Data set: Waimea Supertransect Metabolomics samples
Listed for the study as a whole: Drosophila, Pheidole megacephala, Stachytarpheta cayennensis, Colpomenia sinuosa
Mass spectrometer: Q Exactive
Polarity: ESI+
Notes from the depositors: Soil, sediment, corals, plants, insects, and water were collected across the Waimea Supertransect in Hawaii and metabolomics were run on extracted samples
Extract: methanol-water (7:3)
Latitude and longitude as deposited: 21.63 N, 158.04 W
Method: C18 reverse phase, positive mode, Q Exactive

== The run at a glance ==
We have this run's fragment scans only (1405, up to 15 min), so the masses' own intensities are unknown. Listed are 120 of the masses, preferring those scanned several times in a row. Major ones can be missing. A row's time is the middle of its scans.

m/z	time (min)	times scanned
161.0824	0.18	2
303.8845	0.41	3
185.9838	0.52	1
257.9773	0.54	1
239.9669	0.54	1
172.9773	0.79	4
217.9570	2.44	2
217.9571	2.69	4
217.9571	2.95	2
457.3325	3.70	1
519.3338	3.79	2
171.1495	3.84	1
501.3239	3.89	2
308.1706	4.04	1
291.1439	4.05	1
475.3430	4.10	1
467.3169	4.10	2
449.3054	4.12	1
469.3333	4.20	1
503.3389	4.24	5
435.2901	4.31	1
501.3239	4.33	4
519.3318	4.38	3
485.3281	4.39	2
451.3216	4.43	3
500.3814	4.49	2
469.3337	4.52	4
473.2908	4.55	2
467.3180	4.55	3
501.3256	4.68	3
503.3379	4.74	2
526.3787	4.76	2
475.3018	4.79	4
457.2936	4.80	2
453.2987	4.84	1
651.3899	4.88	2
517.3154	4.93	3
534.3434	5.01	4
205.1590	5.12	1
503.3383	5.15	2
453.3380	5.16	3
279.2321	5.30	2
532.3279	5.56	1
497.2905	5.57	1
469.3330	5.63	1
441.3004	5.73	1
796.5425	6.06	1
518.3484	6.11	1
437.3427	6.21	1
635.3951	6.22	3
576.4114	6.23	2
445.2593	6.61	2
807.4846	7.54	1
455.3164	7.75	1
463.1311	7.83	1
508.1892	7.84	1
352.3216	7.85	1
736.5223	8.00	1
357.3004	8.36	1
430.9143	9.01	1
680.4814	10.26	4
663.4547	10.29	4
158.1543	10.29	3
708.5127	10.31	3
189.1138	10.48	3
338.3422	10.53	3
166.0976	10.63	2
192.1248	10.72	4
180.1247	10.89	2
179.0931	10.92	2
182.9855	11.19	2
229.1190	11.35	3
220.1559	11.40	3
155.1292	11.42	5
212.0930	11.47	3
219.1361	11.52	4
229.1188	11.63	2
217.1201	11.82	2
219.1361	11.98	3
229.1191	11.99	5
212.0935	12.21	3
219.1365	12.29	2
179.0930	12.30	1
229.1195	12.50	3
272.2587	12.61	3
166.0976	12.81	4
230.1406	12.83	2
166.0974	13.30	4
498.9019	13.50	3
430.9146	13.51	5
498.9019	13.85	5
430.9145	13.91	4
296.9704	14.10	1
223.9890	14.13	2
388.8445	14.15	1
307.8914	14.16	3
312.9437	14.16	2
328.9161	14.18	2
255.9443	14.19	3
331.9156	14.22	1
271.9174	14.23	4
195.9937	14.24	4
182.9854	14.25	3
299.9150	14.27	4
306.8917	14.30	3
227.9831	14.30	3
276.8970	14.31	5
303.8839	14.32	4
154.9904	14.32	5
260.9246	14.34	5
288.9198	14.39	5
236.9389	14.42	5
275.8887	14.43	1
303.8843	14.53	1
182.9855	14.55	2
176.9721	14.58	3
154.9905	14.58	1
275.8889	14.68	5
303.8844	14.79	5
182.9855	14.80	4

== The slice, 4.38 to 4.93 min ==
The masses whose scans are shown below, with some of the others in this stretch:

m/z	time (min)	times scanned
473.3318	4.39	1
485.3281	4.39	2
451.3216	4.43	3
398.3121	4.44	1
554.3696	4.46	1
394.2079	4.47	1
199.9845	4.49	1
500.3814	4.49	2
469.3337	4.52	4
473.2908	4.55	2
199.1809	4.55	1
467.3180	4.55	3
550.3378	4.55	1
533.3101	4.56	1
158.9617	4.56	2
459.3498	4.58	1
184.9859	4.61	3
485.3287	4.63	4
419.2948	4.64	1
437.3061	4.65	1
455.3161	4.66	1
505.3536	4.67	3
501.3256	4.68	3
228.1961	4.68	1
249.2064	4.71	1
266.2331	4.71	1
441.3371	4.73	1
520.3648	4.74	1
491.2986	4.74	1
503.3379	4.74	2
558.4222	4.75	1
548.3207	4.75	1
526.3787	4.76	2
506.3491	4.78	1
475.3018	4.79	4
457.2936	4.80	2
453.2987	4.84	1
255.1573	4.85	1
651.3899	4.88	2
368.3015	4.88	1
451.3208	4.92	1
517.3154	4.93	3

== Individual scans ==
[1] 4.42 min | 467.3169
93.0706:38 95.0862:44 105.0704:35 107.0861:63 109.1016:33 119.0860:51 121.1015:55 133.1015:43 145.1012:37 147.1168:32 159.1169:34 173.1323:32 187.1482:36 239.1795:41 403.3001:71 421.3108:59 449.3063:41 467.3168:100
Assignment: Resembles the [M+H]+ spectrum of Dysolenticin B (CC(C)=CC1C=C(C2CCC3(C)C4=CCC5C(C)(C)C(=O)CCC5(C)C4CCC23C)C(=O)O1, m/z 451.3207); the precursor differs by +O. 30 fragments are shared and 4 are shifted. So [M+H]+ of C30H42O4. Treat the relationship as a lead only.
Peak formulas, by exact mass:
107.0861 C8H11+
119.0860 C9H11+
121.1015 C9H13+
133.1015 C10H13+
145.1012 C11H13+
147.1168 C11H15+
159.1169 C12H15+
173.1323 C13H17+
187.1482 C14H19+
239.1795 C18H23+
403.3001 C29H39O+ loss of CH2O2 + H2O
421.3108 C29H41O2+ loss of CH2O2
449.3063 C30H41O3+ loss of H2O
467.3168 C30H43O4+ (precursor)

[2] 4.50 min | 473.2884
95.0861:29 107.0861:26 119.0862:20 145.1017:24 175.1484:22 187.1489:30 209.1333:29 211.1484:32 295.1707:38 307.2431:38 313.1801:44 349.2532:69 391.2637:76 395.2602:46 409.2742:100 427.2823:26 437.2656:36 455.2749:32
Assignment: Tentative composition C26H42NaO6+.
Peak formulas, by exact mass:
95.0861 C7H11+
107.0861 C8H11+
119.0862 C9H11+
145.1017 C11H13+
175.1484 C13H19+
187.1489 C14H19+
209.1333 C16H17+
211.1484 C16H19+
307.2431 C23H31+
349.2532 C25H33O+
395.2602 C26H35O3+
409.2742 C25H38NaO3+ loss of CH2O2 + H2O
427.2823 C25H40NaO4+ loss of CH2O2

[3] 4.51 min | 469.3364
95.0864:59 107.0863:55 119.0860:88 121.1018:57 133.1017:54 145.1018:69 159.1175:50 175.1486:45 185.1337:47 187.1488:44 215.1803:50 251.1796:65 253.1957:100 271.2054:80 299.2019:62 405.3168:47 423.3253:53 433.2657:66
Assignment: By mass alone: 159.1175 C12H15+, 145.1018 C11H13+, 133.1017 C10H13+, 121.1018 C9H13+, 119.0860 C9H11+, 107.0863 C8H11+, 95.0864 C7H11+. Formula: undetermined. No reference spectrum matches.

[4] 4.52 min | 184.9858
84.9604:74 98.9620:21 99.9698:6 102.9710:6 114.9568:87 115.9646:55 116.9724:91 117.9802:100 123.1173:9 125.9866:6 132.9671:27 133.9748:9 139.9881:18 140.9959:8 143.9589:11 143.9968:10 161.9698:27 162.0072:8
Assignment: Reads as inorganic or metal-containing ion.

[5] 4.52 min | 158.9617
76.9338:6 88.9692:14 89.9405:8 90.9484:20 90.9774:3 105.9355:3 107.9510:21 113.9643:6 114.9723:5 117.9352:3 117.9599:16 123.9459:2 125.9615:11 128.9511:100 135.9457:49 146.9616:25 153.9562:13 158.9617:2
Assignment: Reads as salt cluster ion.

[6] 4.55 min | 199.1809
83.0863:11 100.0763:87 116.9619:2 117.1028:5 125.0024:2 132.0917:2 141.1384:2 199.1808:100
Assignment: Likely formula C11H22N2O ([M+H]+, ion C11H23N2O+).
Peak formulas, by exact mass:
83.0863 C6H11+
100.0763 C5H10NO+ loss of C6H13N
117.1028 C5H13N2O+ loss of C6H10
199.1808 C11H23N2O+ (precursor)

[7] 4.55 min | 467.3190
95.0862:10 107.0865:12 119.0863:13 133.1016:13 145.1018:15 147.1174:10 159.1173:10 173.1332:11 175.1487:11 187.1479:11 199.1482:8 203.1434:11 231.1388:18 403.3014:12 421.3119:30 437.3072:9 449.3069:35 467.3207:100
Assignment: By mass alone: 173.1332 C13H17+, 159.1173 C12H15+, 147.1174 C11H15+, 145.1018 C11H13+, 133.1016 C10H13+, 119.0863 C9H11+, 107.0865 C8H11+, 95.0862 C7H11+. Formula: undetermined. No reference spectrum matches.

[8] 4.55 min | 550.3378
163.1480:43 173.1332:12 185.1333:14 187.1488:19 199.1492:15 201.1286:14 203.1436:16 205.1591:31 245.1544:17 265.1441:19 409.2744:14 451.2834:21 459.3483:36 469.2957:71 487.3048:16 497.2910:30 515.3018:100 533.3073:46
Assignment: Tentative composition C30H48NO8+.
Peak formulas, by exact mass:
163.1480 C12H19+
173.1332 C13H17+
185.1333 C14H17+
187.1488 C14H19+
199.1492 C15H19+
201.1286 C14H17O+
203.1436 C14H19O+
205.1591 C14H21O+
245.1544 C16H21O2+
265.1441 C15H21O4+
409.2744 C27H37O3+
459.3483 C29H47O4+ loss of CHNO4
469.2957 C29H41O5+
497.2910 C30H41O6+ loss of 2 H2O + NH3
515.3018 C30H43O7+ loss of H2O + NH3

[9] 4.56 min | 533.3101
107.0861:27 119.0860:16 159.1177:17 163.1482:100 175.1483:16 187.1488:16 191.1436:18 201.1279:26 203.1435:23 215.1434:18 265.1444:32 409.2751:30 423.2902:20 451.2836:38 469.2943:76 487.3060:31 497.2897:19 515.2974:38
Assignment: Tentative composition C30H45O8+. This ion alone may not settle the call.
Peak formulas, by exact mass:
107.0861 C8H11+
119.0860 C9H11+
159.1177 C12H15+
163.1482 C12H19+
175.1483 C13H19+
187.1488 C14H19+
191.1436 C13H19O+
201.1279 C14H17O+
203.1435 C14H19O+
215.1434 C15H19O+
265.1444 C15H21O4+
409.2751 C27H37O3+
423.2902 C28H39O3+
487.3060 C29H43O6+ loss of CH2O2

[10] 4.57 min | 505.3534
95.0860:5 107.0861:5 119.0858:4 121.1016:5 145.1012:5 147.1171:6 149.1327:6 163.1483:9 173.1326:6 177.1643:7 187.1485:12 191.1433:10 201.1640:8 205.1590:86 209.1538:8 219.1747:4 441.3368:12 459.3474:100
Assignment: The ion is C30H49O6+.
Peak formulas, by exact mass:
95.0860 C7H11+
107.0861 C8H11+
121.1016 C9H13+
145.1012 C11H13+
147.1171 C11H15+
149.1327 C11H17+
163.1483 C12H19+
173.1326 C13H17+
177.1643 C13H21+
187.1485 C14H19+
191.1433 C13H19O+
201.1640 C15H21+
205.1590 C14H21O+
209.1538 C13H21O2+
219.1747 C15H23O+
441.3368 C29H45O3+ loss of CH2O2 + H2O
459.3474 C29H47O4+ loss of CH2O2

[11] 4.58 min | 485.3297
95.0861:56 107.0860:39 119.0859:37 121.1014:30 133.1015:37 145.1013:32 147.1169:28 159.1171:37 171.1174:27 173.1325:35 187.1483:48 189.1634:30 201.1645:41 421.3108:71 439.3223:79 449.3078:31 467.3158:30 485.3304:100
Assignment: Likely formula C30H44O5 ([M+H]+, ion C30H45O5+). Class: Prenol lipids.
Peak formulas, by exact mass:
95.0861 C7H11+
107.0860 C8H11+
119.0859 C9H11+
121.1014 C9H13+
133.1015 C10H13+
145.1013 C11H13+
147.1169 C11H15+
159.1171 C12H15+
171.1174 C13H15+
173.1325 C13H17+
187.1483 C14H19+
201.1645 C15H21+
421.3108 C29H41O2+ loss of CH2O2 + H2O
439.3223 C29H43O3+ loss of CH2O2
449.3078 C30H41O3+ loss of 2 H2O
467.3158 C30H43O4+ loss of H2O
485.3304 C30H45O5+ (precursor)

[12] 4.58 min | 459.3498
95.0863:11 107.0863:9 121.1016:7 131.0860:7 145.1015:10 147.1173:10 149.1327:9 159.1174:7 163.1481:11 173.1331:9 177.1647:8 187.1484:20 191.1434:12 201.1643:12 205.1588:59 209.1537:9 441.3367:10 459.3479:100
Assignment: The ion is C29H47O4+. Class: Prenol lipids.
Peak formulas, by exact mass:
95.0863 C7H11+
107.0863 C8H11+
121.1016 C9H13+
131.0860 C10H11+
145.1015 C11H13+
147.1173 C11H15+
149.1327 C11H17+
159.1174 C12H15+
163.1481 C12H19+
173.1331 C13H17+
177.1647 C13H21+
187.1484 C14H19+
191.1434 C13H19O+
201.1643 C15H21+
205.1588 C14H21O+
209.1537 C13H21O2+
441.3367 C29H45O3+ loss of H2O
459.3479 C29H47O4+ (precursor)

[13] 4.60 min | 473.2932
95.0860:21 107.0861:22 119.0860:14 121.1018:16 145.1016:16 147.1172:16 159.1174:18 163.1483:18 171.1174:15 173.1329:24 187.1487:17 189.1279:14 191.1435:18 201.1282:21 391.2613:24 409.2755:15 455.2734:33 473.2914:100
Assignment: By mass alone: 173.1329 C13H17+, 171.1174 C13H15+, 163.1483 C12H19+, 159.1174 C12H15+, 147.1172 C11H15+, 145.1016 C11H13+, 121.1018 C9H13+, 119.0860 C9H11+, 107.0861 C8H11+, 95.0860 C7H11+. Formula: undetermined. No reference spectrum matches.

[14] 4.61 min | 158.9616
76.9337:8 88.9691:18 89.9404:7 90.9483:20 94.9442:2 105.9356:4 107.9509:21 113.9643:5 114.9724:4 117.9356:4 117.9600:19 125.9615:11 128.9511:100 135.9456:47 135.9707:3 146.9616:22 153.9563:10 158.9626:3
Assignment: Reads as salt cluster ion.

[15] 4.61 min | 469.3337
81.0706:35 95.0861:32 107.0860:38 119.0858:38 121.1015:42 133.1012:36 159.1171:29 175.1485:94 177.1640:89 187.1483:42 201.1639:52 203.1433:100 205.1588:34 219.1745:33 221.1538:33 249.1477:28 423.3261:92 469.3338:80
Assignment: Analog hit: Betulonic acid | C=C(C)C1CCC2(C(=O)O)CCC3(C)C(CCC4C5(C)CCC(=O)C(C)(C)C5CCC43C)C12 | [M+H]+ | delta +13.9793 | +O -H2. 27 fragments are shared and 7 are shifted. Likely C30H44O4, observed as [M+H]+. Suggests CH2 oxidized to a carbonyl. The scaffold is a hypothesis.
Peak formulas, by exact mass:
81.0706 C6H9+
95.0861 C7H11+
107.0860 C8H11+
119.0858 C9H11+
121.1015 C9H13+
133.1012 C10H13+
159.1171 C12H15+
175.1485 C13H19+
177.1640 C13H21+
187.1483 C14H19+
201.1639 C15H21+
203.1433 C14H19O+
205.1588 C14H21O+
423.3261 C29H43O2+ loss of CH2O2
469.3338 C30H45O4+ (precursor)

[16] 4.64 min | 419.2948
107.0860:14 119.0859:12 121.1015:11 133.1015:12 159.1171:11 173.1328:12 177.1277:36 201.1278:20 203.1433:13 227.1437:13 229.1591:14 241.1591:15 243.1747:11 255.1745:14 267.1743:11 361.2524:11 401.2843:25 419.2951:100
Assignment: Tentative composition C29H39O2+.
Peak formulas, by exact mass:
107.0860 C8H11+
119.0859 C9H11+
121.1015 C9H13+
133.1015 C10H13+
159.1171 C12H15+
173.1328 C13H17+
177.1277 C12H17O+
201.1278 C14H17O+
203.1433 C14H19O+
227.1437 C16H19O+
229.1591 C16H21O+
241.1591 C17H21O+
243.1747 C17H23O+
255.1745 C18H23O+
267.1743 C19H23O+
401.2843 C29H37O+ loss of H2O
419.2951 C29H39O2+ (precursor)

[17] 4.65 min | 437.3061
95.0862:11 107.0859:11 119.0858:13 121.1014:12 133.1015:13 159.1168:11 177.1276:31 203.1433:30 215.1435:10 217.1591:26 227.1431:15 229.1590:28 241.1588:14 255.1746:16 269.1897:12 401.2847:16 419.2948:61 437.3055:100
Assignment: The ion is C29H41O3+.
Peak formulas, by exact mass:
95.0862 C7H11+
107.0859 C8H11+
119.0858 C9H11+
121.1014 C9H13+
133.1015 C10H13+
159.1168 C12H15+
177.1276 C12H17O+
203.1433 C14H19O+
215.1435 C15H19O+
217.1591 C15H21O+
227.1431 C16H19O+
229.1590 C16H21O+
241.1588 C17H21O+
255.1746 C18H23O+
401.2847 C29H37O+ loss of 2 H2O
419.2948 C29H39O2+ loss of H2O
437.3055 C29H41O3+ (precursor)

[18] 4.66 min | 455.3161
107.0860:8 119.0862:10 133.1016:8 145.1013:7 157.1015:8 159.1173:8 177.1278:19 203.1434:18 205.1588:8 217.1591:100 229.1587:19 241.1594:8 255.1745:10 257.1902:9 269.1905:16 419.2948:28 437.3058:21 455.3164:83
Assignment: The ion is C29H43O4+.
Peak formulas, by exact mass:
107.0860 C8H11+
119.0862 C9H11+
133.1016 C10H13+
145.1013 C11H13+
157.1015 C12H13+
159.1173 C12H15+
177.1278 C12H17O+
203.1434 C14H19O+
205.1588 C14H21O+
217.1591 C15H21O+
229.1587 C16H21O+
241.1594 C17H21O+
255.1745 C18H23O+
257.1902 C18H25O+
269.1905 C19H25O+
419.2948 C29H39O2+ loss of 2 H2O
437.3058 C29H41O3+ loss of H2O
455.3164 C29H43O4+ (precursor)

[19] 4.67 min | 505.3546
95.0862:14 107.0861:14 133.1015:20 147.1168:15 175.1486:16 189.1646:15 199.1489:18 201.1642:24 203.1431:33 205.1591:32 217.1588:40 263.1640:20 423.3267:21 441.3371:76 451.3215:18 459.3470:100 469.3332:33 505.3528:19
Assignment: The ion is C30H49O6+.
Peak formulas, by exact mass:
95.0862 C7H11+
107.0861 C8H11+
133.1015 C10H13+
147.1168 C11H15+
175.1486 C13H19+
189.1646 C14H21+
199.1489 C15H19+
201.1642 C15H21+
203.1431 C14H19O+
205.1591 C14H21O+
217.1588 C15H21O+
423.3267 C29H43O2+
441.3371 C29H45O3+ loss of CH2O2 + H2O
451.3215 C30H43O3+ loss of 3 H2O
459.3470 C29H47O4+ loss of CH2O2
469.3332 C30H45O4+ loss of 2 H2O
505.3528 C30H49O6+ (precursor)

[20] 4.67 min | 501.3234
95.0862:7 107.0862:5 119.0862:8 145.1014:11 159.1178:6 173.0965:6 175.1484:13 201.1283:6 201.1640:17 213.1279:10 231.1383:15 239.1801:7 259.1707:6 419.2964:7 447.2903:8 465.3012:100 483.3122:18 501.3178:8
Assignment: Formula only (level 4): ion C30H45O6+; adduct uncertain.
Peak formulas, by exact mass:
95.0862 C7H11+
107.0862 C8H11+
119.0862 C9H11+
145.1014 C11H13+
159.1178 C12H15+
173.0965 C12H13O+
175.1484 C13H19+
201.1283 C14H17O+
201.1640 C15H21+
213.1279 C15H17O+
231.1383 C15H19O2+
239.1801 C18H23+
259.1707 C17H23O2+
419.2964 C29H39O2+
447.2903 C30H39O3+ loss of 3 H2O
465.3012 C30H41O4+ loss of 2 H2O
483.3122 C30H43O5+ loss of H2O
501.3178 C30H45O6+ (precursor)

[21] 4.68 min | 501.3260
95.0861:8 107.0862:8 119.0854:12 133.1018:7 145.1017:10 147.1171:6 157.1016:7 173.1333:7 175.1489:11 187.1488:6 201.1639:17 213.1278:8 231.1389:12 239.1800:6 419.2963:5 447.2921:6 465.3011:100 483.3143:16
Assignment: By mass alone: 173.1333 C13H17+, 157.1016 C12H13+, 147.1171 C11H15+, 145.1017 C11H13+, 133.1018 C10H13+, 119.0854 C9H11+, 107.0862 C8H11+, 95.0861 C7H11+. Formula: undetermined. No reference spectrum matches.

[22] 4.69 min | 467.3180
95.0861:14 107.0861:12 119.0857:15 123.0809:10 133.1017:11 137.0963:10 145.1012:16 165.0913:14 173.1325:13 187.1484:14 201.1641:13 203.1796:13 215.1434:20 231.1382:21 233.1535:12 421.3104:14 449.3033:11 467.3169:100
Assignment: Elutes with scan 11, and the two masses fit one molecule, C30H44O5, as [M+H]+ there and [M+H-H2O]+ here. That would make the ion C30H43O4+.
Peak formulas, by exact mass:
95.0861 C7H11+
107.0861 C8H11+
119.0857 C9H11+
123.0809 C8H11O+
133.1017 C10H13+
137.0963 C9H13O+
145.1012 C11H13+
165.0913 C10H13O2+
173.1325 C13H17+
187.1484 C14H19+
201.1641 C15H21+
203.1796 C15H23+
215.1434 C15H19O+
231.1382 C15H19O2+
233.1535 C15H21O2+
421.3104 C29H41O2+ loss of CH2O2
467.3169 C30H43O4+ (precursor)

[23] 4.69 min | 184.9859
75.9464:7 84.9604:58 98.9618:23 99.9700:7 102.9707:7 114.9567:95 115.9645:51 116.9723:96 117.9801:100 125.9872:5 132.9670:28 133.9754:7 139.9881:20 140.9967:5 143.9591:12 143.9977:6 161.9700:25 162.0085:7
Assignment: Reads as inorganic or metal-containing ion.

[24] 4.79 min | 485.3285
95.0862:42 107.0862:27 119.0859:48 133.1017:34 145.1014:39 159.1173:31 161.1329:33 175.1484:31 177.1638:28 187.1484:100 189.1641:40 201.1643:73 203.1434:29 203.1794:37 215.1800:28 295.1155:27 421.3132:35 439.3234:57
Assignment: The ion is C30H45O5+.
Peak formulas, by exact mass:
95.0862 C7H11+
107.0862 C8H11+
119.0859 C9H11+
133.1017 C10H13+
145.1014 C11H13+
159.1173 C12H15+
161.1329 C12H17+
175.1484 C13H19+
177.1638 C13H21+
187.1484 C14H19+
189.1641 C14H21+
201.1643 C15H21+
203.1434 C14H19O+
203.1794 C15H23+
215.1800 C16H23+
421.3132 C29H41O2+ loss of CH2O2 + H2O
439.3234 C29H43O3+ loss of CH2O2

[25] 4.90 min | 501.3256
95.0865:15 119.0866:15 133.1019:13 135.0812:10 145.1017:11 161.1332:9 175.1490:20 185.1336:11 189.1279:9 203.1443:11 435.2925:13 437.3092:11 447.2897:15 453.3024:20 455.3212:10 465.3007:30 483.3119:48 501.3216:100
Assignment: Losses from the precursor: CH2O2 to 455.3212, CH2O2 + H2O to 437.3092. By mass alone: 161.1332 C12H17+, 145.1017 C11H13+, 135.0812 C9H11O+, 133.1019 C10H13+, 119.0866 C9H11+, 95.0865 C7H11+. Formula: undetermined. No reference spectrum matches.

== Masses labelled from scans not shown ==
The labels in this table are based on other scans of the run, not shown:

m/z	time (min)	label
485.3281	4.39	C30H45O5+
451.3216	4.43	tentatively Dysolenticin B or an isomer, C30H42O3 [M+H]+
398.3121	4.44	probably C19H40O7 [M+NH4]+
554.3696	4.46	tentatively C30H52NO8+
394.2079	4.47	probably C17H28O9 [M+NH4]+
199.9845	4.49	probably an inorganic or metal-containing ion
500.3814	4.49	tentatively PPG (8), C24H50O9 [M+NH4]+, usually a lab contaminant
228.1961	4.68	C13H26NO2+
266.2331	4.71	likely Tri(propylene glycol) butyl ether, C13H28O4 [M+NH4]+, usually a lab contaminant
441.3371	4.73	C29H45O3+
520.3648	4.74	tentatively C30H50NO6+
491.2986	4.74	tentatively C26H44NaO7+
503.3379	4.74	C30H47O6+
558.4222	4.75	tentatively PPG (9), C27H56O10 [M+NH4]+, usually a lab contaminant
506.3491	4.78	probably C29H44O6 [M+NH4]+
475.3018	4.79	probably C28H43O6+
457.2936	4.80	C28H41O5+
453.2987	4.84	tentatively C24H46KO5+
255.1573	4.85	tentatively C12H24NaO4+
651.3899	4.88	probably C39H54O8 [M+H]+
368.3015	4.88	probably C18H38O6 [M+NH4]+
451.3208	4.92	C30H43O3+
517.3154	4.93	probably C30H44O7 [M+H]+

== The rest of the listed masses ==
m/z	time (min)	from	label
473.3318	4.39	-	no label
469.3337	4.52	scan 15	probably C30H44O4 [M+H]+
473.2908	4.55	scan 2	tentatively C26H42NaO6+
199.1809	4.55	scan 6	probably C11H22N2O [M+H]+
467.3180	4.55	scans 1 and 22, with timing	probably [M+H-H2O]+ of the molecule that gives 485.3287 (C30H44O5)
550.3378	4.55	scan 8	tentatively C30H48NO8+
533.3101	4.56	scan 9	tentatively C30H45O8+
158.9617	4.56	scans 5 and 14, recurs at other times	probably a salt cluster ion (perhaps background, or a peak's tail)
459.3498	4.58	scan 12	C29H47O4+
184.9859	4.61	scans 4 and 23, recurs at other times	probably an inorganic or metal-containing ion (perhaps background, or a peak's tail)
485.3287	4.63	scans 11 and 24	probably C30H44O5 [M+H]+
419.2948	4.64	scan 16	tentatively C29H39O2+
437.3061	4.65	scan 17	C29H41O3+
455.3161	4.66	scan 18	C29H43O4+
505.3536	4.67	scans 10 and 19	C30H49O6+
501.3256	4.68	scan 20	C30H45O6+
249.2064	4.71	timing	probably [M+H]+ of the molecule that gives 266.2331 (likely Tri(propylene glycol) butyl ether), usually a lab contaminant
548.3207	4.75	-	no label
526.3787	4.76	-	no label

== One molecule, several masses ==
- At 4.63 min, 2 masses probably come from one molecule, C30H44O5: 485.3287 [M+H]+ and 467.3180 [M+H-H2O]+.
- At 4.71 min, 2 masses probably come from one molecule, likely Tri(propylene glycol) butyl ether (C13H28O4), usually a lab contaminant: 266.2331 [M+NH4]+ and 249.2064 [M+H]+.